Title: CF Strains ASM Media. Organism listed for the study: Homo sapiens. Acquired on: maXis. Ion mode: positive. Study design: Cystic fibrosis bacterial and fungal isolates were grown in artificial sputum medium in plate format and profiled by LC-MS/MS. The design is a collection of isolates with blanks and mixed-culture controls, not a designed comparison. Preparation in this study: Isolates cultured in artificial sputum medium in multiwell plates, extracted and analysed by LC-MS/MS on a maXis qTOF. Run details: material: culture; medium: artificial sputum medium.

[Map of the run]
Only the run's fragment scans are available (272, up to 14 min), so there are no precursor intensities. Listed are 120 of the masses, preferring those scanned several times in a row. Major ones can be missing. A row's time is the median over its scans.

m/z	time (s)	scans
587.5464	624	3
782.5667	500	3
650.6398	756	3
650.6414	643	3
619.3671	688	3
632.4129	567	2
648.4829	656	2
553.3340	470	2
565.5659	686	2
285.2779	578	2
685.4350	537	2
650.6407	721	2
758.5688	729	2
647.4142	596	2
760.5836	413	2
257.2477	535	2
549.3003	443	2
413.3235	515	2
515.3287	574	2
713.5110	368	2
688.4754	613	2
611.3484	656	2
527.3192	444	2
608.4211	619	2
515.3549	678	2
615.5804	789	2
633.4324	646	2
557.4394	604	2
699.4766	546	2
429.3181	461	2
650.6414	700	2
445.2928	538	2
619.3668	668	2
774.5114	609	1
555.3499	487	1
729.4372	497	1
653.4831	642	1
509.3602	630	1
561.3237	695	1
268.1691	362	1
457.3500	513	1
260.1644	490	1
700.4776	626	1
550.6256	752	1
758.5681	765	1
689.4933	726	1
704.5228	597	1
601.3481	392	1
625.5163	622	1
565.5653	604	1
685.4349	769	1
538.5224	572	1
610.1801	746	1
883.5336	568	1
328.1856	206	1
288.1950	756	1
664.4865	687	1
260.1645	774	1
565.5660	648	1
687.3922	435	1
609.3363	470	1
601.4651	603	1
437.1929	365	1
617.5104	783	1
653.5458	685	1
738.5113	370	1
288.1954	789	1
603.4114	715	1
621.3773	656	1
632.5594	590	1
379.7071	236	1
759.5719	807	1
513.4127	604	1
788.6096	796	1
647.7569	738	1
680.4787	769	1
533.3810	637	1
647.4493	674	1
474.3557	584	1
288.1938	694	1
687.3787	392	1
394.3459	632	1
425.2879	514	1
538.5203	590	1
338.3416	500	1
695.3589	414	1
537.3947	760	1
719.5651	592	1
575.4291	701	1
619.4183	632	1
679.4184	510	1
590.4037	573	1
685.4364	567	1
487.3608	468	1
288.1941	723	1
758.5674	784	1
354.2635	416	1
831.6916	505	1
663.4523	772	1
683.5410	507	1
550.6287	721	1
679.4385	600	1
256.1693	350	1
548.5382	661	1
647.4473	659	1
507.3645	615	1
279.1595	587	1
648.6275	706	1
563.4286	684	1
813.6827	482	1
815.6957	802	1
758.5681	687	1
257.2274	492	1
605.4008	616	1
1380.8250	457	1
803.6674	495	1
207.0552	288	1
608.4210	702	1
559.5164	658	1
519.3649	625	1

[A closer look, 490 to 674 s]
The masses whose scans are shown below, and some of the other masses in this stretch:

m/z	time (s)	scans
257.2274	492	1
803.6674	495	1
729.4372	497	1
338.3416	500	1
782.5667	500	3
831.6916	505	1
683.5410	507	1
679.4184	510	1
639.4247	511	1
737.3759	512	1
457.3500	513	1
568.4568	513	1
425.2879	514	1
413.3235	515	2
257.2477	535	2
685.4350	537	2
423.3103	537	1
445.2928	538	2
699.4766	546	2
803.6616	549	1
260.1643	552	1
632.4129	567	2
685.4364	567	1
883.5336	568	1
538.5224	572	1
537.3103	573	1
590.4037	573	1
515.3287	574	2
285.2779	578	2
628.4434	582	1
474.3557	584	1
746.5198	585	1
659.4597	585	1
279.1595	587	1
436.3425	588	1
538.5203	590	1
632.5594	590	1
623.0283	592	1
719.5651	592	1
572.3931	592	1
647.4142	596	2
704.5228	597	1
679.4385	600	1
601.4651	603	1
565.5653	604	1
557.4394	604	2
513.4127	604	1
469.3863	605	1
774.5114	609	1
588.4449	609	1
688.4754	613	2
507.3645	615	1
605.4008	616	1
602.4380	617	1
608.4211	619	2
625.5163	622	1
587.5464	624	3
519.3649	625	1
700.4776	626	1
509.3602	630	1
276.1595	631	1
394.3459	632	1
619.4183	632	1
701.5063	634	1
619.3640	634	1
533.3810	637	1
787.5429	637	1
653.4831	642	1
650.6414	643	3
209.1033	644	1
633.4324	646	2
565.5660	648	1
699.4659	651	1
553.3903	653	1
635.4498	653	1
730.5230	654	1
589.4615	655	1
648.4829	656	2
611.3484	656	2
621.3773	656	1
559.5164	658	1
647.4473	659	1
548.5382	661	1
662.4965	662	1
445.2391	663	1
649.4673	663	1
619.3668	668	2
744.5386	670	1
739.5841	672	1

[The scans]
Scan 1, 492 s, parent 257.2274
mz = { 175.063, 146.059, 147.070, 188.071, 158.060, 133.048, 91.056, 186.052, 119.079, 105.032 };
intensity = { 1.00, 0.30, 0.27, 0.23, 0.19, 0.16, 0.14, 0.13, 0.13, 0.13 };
No confident formula. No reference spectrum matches.

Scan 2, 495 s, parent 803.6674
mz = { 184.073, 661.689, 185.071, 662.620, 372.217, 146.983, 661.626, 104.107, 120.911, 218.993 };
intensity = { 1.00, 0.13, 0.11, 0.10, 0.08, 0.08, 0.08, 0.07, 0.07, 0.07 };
Tentative composition C45H92N2O7P+.
Annotated peaks: 662.620 = C39H85NO4P+; 185.071 = C11H9N2O+; 184.073 = C5H15NO4P+; 146.983 = C4H4O4P+; 104.107 = C5H14NO+

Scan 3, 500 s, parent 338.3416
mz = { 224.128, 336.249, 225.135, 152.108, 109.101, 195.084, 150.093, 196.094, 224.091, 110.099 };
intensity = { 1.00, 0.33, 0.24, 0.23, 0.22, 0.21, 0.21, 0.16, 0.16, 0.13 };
Small ions: 109.101 C8H13+. No confident formula. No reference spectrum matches.

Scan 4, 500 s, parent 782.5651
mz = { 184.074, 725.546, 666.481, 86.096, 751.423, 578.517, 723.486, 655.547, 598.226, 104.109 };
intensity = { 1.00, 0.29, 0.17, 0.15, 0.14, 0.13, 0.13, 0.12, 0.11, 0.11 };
A weak lead: PC 36:4, C44H80NO8P, [M+H]+.
Annotated peaks: 725.546 = C42H78O7P+ (C2H3NO lost); 666.481 = C38H69NO6P+; 578.517 = C36H68NO4+; 184.074 = C5H15NO4P+; 86.096 = C5H12N+

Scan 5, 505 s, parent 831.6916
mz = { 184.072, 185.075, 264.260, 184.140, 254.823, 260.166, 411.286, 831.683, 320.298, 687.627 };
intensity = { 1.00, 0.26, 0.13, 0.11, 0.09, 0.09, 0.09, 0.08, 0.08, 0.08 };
Tentative composition C47H96N2O7P+.
Annotated peaks: 320.298 = C21H38NO+; 260.166 = C16H22NO2+; 184.072 = C5H15NO4P+

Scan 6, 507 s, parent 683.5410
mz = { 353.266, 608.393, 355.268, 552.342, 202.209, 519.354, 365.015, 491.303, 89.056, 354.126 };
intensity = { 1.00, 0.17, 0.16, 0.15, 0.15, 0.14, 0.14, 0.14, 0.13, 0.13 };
Tentative composition C38H76NaO8+. This scan alone may not settle the call. Much of the strong signal is not assigned to this ion.

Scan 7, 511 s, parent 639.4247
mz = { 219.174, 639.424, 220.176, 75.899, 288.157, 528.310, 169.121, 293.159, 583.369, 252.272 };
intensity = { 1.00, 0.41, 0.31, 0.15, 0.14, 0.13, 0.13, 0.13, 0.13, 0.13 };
Tentative composition C39H59O7+. Another ion of the same compound would help confirm this.
Annotated peaks: 639.424 = C39H59O7+ precursor; 293.159 = C13H25O7+; 219.174 = C15H23O+; 169.121 = C10H17O2+

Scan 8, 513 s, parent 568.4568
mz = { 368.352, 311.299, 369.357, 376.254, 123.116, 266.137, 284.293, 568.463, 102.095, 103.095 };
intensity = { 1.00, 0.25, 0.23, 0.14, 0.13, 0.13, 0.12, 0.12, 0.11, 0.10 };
C33H62NO6+; most likely C33H61NO6 as [M+H]+. No structure assigned. This scan alone may not settle the call.
Annotated peaks: 568.463 = C33H62NO6+ precursor; 368.352 = C23H46NO2+; 284.293 = C18H38NO+; 266.137 = C14H20NO4+; 123.116 = C9H15+
Ranked candidates for C33H61NO6 [M+H]+: CCCCCCCCCCCCCCCCCC(=O)OCCN1C(C)(C)CC(OC(=O)CCC(=O)O)CC1(C)C (in silico) (0.18); other (0.82)

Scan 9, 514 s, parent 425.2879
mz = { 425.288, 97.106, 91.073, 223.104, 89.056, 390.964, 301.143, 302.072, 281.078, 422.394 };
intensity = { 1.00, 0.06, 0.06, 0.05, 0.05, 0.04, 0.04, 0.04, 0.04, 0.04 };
Tentative composition C22H42NaO6+. Another ion of the same compound would help confirm this.

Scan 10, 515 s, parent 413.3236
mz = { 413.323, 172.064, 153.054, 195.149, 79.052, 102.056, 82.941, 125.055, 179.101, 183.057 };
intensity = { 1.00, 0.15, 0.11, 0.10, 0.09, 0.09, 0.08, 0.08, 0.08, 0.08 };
Small ions: 102.056 C4H8NO2+. No confident formula. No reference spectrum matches.

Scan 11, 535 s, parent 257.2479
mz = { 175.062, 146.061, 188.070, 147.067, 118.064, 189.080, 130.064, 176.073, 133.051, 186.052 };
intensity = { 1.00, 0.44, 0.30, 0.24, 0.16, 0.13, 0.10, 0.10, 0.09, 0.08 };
Tentative composition C16H33O2+. This scan alone may not settle the call. Much of the strong signal is not assigned to this ion.

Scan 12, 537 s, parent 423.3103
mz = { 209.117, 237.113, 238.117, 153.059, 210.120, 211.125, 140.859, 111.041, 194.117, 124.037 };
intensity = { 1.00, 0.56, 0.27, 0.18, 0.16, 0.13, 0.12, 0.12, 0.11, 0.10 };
Tentative composition C25H43O5+.
Annotated peaks: 237.113 = C13H17O4+; 209.117 = C12H17O3+

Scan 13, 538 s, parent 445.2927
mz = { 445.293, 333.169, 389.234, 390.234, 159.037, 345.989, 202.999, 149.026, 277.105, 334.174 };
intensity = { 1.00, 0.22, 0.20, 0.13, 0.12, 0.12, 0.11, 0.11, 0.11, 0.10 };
Tentative composition C25H42NaO5+. Another ion of the same compound would help confirm this.

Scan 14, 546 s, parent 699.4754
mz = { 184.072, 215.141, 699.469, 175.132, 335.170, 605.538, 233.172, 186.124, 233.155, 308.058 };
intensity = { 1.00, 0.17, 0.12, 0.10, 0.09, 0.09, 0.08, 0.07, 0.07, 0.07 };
Tentative composition C37H68N2O8P+.
Annotated peaks: 699.469 = C37H68N2O8P+ precursor; 233.155 = C15H21O2+; 215.141 = C10H19N2O3+; 184.072 = C5H15NO4P+; 175.132 = C9H19O3+

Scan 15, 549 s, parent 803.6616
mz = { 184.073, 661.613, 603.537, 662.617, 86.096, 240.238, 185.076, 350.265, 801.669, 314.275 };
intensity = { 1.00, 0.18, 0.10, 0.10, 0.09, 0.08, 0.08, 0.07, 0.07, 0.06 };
Tentative composition C45H92N2O7P+.
Annotated peaks: 662.617 = C39H85NO4P+; 184.073 = C5H15NO4P+; 86.096 = C5H12N+

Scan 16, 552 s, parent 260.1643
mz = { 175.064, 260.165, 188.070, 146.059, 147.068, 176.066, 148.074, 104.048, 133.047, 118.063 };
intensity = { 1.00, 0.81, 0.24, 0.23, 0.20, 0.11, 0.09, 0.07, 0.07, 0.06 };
Tentatively 2-heptyl-3-hydroxy-4(1H)-Quinolone, CCCCCCCc1nc2ccccc2c(O)c1O or a related isomer (C16H21NO2, [M+H]+). Class: Quinolines and derivatives.
Annotated peaks: 188.070 = C11H10NO2+ (C5H12 lost); 146.059 = C9H8NO+
Ranked candidates for C16H21NO2 [M+H]+: 2-heptyl-3-hydroxy-4(1H)-Quinolone, CCCCCCCc1nc2ccccc2c(O)c1O (0.37); other (0.63)

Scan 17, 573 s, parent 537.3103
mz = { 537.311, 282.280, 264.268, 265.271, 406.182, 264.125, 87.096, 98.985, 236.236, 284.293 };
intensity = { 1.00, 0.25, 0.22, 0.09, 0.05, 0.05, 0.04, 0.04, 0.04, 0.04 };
Tentative composition C33H42N2NaO3+. Another ion of the same compound would help confirm this.

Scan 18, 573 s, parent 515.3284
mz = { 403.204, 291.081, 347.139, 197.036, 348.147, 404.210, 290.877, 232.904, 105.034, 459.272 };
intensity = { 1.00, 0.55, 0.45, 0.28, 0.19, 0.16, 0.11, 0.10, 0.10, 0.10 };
C31H48O4P+; most likely C31H47O4P as [M+H]+. No structure assigned. This scan alone may not settle the call.
Annotated peaks: 403.204 = C23H32O4P+; 347.139 = C19H24O4P+; 197.036 = C9H10O3P+; 105.034 = C7H5O+
Ranked candidates for C31H47O4P [M+H]+: CC(=O)CP(=O)(Oc1ccc(C(C)(C)C)cc1C(C)(C)C)Oc1ccc(C(C)(C)C)cc1C(C)(C)C (in silico) (0.05); CC(C)(C)c1cc2c(c(C(C)(C)C)c1)OP(=O)(O)Oc1c(cc(C(C)(C)C)cc1C(C)(C)C)CCC2 (0.05); other (0.90)

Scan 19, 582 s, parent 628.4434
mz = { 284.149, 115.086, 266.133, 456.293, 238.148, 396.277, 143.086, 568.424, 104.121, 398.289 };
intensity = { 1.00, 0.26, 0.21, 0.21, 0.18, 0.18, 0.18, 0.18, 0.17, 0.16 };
Neutral losses: C2H4O2 to 568.424. Small ions: 143.086 C11H11+, 115.086 C5H11N2O+. No confident formula. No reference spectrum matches.

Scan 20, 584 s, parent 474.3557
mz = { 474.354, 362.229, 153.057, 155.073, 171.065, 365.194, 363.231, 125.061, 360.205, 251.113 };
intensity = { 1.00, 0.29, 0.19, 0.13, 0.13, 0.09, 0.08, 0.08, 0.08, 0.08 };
Tentative composition C29H48NO4+. This scan alone may not settle the call.

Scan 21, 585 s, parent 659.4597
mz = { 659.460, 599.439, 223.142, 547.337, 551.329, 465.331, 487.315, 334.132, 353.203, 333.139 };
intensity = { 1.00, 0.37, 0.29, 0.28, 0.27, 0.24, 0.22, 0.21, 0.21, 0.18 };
C36H64N2NaO7+; most likely C36H64N2O7 as [M+Na]+. No structure assigned. This scan alone may not settle the call.
Annotated peaks: 659.460 = C36H64N2NaO7+ precursor; 599.439 = C34H60N2NaO5+ (C2H4O2 lost); 547.337 = C28H48N2NaO7+; 487.315 = C26H44N2NaO5+; 223.142 = C10H20N2NaO2+

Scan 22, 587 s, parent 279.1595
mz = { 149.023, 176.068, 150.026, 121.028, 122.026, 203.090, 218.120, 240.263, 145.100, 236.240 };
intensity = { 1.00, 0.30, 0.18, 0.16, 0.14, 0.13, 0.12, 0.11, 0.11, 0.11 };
C16H23O4+; most likely C16H22O4 as [M+H]+. No structure assigned. Much of the strong signal is not assigned to this ion.

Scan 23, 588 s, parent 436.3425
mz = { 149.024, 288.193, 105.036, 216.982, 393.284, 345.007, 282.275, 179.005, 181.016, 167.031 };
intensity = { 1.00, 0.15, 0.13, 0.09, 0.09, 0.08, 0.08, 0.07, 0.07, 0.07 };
Tentative composition C26H46NO4+. Class: Benzene and substituted derivatives.
Annotated peaks: 149.024 = C8H5O3+
Ranked candidates for C26H42O4 [M+NH4]+: Dinonyl phthalate, CCCCCCCCCOC(=O)c1ccccc1C(=O)OCCCCCCCCC (0.10); Octyl decyl phthalate, CCCCCCCCCCOC(=O)c1ccccc1C(=O)OCCCCCCCC (0.05); bis(2-ethylheptyl) benzene-1,2-dicarboxylate, CCCCCC(CC)COC(=O)c1ccccc1C(=O)OCC(CC)CCCCC (0.05); 2-octadecoxycarbonylbenzoic acid, CCCCCCCCCCCCCCCCCCOC(=O)c1ccccc1C(=O)O (0.03); other (0.77)

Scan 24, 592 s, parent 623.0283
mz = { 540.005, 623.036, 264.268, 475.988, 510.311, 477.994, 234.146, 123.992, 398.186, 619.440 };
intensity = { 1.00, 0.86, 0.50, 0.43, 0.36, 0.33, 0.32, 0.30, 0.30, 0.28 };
No confident formula. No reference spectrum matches.

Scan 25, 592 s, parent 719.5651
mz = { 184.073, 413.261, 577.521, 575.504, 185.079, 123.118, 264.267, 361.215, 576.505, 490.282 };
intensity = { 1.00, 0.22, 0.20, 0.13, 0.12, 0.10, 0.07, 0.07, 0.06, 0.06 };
A weak lead: SM 34:1;O3, C39H79N2O7P, [M+H]+. This scan alone may not settle the call.
Annotated peaks: 264.267 = C18H34N+; 184.073 = C5H15NO4P+; 123.118 = C9H15+

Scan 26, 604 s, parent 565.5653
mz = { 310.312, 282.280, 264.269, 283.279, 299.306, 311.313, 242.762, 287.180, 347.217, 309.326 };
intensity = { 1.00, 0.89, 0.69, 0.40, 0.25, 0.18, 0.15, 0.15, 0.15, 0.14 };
The ion is C36H73N2O2+. This scan alone may not settle the call.

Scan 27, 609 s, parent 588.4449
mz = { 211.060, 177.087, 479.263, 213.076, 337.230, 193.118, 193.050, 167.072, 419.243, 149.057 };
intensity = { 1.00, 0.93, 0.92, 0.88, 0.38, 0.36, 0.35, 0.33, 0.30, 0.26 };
Tentative composition C32H62NO8+. Another ion of the same compound would help confirm this.

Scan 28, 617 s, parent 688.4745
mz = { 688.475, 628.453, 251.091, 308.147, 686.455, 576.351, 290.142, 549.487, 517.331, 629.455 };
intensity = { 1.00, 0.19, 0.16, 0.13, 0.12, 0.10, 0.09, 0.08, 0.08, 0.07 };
Neutral losses: C2H4O2 to 628.453. No confident formula. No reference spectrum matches.

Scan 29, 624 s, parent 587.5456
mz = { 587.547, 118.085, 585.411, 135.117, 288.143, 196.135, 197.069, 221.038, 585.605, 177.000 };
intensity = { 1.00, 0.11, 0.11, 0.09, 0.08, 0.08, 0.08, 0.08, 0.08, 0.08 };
The ion is C36H72N2NaO2+. Another ion of the same compound would help confirm this.

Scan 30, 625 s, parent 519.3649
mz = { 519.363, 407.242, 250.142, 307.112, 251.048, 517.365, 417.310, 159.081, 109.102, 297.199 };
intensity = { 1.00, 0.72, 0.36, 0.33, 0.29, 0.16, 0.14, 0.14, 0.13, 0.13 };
Small ions: 109.102 C8H13+. No confident formula. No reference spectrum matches.

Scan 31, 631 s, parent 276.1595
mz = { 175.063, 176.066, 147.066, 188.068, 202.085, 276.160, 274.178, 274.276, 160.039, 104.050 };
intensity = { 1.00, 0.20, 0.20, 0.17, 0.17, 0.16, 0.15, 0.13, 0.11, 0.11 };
C16H22NO3+; most likely C16H21NO3 as [M+H]+. No structure assigned.
Annotated peaks: 276.160 = C16H22NO3+ precursor; 202.085 = C12H12NO2+ (C4H10O lost); 160.039 = C9H6NO2+; 104.050 = C7H6N+

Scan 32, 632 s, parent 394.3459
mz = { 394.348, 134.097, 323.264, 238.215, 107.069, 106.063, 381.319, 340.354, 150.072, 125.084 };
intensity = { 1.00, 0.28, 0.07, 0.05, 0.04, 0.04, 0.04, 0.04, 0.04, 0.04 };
The ion is C28H44N+. This scan alone may not settle the call.

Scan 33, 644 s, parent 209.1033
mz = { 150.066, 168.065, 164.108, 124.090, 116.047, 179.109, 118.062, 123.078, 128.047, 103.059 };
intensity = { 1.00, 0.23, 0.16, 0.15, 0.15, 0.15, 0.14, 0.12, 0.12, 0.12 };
Ranked ion formulas (unconfirmed): C9H13N4O2+, score 0.13. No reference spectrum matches.

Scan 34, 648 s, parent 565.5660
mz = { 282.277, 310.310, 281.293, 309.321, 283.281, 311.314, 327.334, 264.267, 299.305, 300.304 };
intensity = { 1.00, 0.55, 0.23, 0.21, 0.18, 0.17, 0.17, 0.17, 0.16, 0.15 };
Tentative composition C36H73N2O2+. This scan alone may not settle the call.
Annotated peaks: 310.310 = C20H40NO+; 299.305 = C18H39N2O+; 282.277 = C18H36NO+; 281.293 = C18H37N2+; 264.267 = C18H34N+
Ranked candidates for C36H72N2O2 [M+H]+: N-[2-(hexadecanoylamino)ethyl]octadecanamide, CCCCCCCCCCCCCCCCCC(=O)NCCNC(=O)CCCCCCCCCCCCCCC (0.21); N-[4-(hexadecanoylamino)butyl]hexadecanamide, CCCCCCCCCCCCCCCC(=O)NCCCCNC(=O)CCCCCCCCCCCCCCC (0.11); other (0.68)

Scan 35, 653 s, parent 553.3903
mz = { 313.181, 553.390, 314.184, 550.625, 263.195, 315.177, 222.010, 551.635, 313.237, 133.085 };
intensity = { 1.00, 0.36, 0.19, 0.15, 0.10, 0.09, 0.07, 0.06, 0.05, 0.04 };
Tentative composition C30H58NaO5S+.
Ranked candidates for C30H58O5S [M+Na]+: Didodecyl 3,3'-sulphinylbispropionate, CCCCCCCCCCCCOC(=O)CC[S+]([O-])CCC(=O)OCCCCCCCCCCCC (0.37); other (0.63)

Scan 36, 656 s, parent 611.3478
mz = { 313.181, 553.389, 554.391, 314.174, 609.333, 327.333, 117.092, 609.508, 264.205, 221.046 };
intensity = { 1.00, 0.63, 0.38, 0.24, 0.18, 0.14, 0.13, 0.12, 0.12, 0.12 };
Small ions: 117.092 C6H13O2+. No confident formula. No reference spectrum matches.

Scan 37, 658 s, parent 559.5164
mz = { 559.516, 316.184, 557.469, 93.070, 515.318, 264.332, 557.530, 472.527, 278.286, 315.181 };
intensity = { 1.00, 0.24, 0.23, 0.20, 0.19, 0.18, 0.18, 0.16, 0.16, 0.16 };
Tentative composition C34H68N2NaO2+. Another ion of the same compound would help confirm this. Much of the strong signal is not assigned to this ion.

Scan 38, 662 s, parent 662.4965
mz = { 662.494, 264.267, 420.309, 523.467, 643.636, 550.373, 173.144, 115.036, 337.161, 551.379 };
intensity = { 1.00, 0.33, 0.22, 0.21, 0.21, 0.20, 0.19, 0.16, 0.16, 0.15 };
Tentative composition C37H69NNaO7+. Another ion of the same compound would help confirm this.
Annotated peaks: 662.494 = C37H69NNaO7+ precursor; 550.373 = C29H53NNaO7+; 523.467 = C31H64NaO4+; 115.036 = C3H8NaO3+

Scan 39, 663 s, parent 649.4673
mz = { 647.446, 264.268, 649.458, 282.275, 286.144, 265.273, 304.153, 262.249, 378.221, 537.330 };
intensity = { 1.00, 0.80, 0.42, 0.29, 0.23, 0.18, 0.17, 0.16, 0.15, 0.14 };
Tentative composition C36H66NaO8+. Another ion of the same compound would help confirm this.

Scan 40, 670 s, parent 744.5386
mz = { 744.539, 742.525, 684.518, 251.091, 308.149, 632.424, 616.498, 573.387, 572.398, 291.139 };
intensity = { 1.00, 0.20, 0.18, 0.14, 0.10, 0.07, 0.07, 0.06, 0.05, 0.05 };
Neutral losses: C2H4O2 to 684.518. Ranked ion formulas (unconfirmed): C44H74NO8+, score 0.26. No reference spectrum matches.

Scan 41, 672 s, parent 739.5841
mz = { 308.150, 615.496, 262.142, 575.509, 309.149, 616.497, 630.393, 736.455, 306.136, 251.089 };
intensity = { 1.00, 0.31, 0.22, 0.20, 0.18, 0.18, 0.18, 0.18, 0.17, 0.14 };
Ranked ion formulas (unconfirmed): C42H79N2O8+, score 0.10. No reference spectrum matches.

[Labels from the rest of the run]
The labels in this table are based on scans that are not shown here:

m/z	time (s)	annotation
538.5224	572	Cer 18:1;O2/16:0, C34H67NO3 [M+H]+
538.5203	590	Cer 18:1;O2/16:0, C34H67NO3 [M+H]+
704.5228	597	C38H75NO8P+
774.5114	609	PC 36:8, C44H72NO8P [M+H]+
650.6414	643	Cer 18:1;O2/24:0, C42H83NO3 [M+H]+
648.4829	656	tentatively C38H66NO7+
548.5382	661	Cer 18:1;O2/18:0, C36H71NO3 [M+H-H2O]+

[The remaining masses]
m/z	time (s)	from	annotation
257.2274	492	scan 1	unlabelled
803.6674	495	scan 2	tentatively C45H92N2O7P+
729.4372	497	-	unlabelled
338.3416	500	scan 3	unlabelled
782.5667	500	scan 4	tentatively PC 36:4, C44H80NO8P [M+H]+
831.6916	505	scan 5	tentatively C47H96N2O7P+
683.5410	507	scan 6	tentatively C38H76NaO8+ (the spectrum may be mixed)
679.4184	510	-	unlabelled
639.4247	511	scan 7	tentatively C39H59O7+
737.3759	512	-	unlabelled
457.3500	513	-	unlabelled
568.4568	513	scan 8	probably C33H61NO6 [M+H]+
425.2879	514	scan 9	tentatively C22H42NaO6+
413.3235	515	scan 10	unlabelled
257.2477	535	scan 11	tentatively C16H33O2+ (the spectrum may be mixed)
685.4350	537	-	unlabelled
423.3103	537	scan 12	tentatively C25H43O5+
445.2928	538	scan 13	tentatively C25H42NaO5+
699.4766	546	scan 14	tentatively C37H68N2O8P+
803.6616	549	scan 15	tentatively C45H92N2O7P+
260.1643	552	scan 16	tentatively 2-heptyl-3-hydroxy-4(1H)-Quinolone or an isomer, C16H21NO2 [M+H]+
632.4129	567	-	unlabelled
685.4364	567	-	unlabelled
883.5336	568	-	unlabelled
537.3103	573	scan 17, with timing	tentatively C33H42N2NaO3+, though it may just be [M+Na]+ of the molecule that gives 515.3287 (C31H47O4P)
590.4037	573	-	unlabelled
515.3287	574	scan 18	probably C31H47O4P [M+H]+
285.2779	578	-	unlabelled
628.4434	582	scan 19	unlabelled
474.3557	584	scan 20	tentatively C29H48NO4+
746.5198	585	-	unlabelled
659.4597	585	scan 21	probably C36H64N2O7 [M+Na]+
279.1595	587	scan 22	probably C16H22O4 [M+H]+ (the spectrum may be mixed)
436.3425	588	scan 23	tentatively C26H46NO4+
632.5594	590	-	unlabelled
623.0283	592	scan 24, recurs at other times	unlabelled (perhaps background, or a peak's tail)
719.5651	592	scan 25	tentatively SM 34:1;O3, C39H79N2O7P [M+H]+
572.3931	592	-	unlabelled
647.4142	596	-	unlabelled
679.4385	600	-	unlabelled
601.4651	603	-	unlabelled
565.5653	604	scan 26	probably C36H73N2O2+
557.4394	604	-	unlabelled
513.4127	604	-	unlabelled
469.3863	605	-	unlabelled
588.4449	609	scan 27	tentatively C32H62NO8+
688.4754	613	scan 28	unlabelled
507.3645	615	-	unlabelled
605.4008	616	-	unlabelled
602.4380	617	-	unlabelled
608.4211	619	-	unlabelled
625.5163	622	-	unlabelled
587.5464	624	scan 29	probably C36H72N2NaO2+
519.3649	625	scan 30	unlabelled
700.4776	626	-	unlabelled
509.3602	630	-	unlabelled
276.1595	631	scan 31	probably C16H21NO3 [M+H]+
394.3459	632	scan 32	probably C28H44N+
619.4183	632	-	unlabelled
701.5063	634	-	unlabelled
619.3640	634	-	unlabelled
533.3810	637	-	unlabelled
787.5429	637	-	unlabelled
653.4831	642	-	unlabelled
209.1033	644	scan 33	unlabelled
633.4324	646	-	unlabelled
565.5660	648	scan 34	tentatively C36H73N2O2+
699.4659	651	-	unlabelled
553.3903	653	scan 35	tentatively C30H58NaO5S+
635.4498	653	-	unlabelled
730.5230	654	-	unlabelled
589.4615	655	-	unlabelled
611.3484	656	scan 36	unlabelled
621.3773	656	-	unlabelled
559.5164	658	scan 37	tentatively C34H68N2NaO2+ (the spectrum may be mixed)
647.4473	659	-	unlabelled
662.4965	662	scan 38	tentatively C37H69NNaO7+
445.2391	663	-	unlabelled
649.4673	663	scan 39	tentatively C36H66NaO8+
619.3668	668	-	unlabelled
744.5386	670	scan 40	unlabelled
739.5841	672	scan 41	unlabelled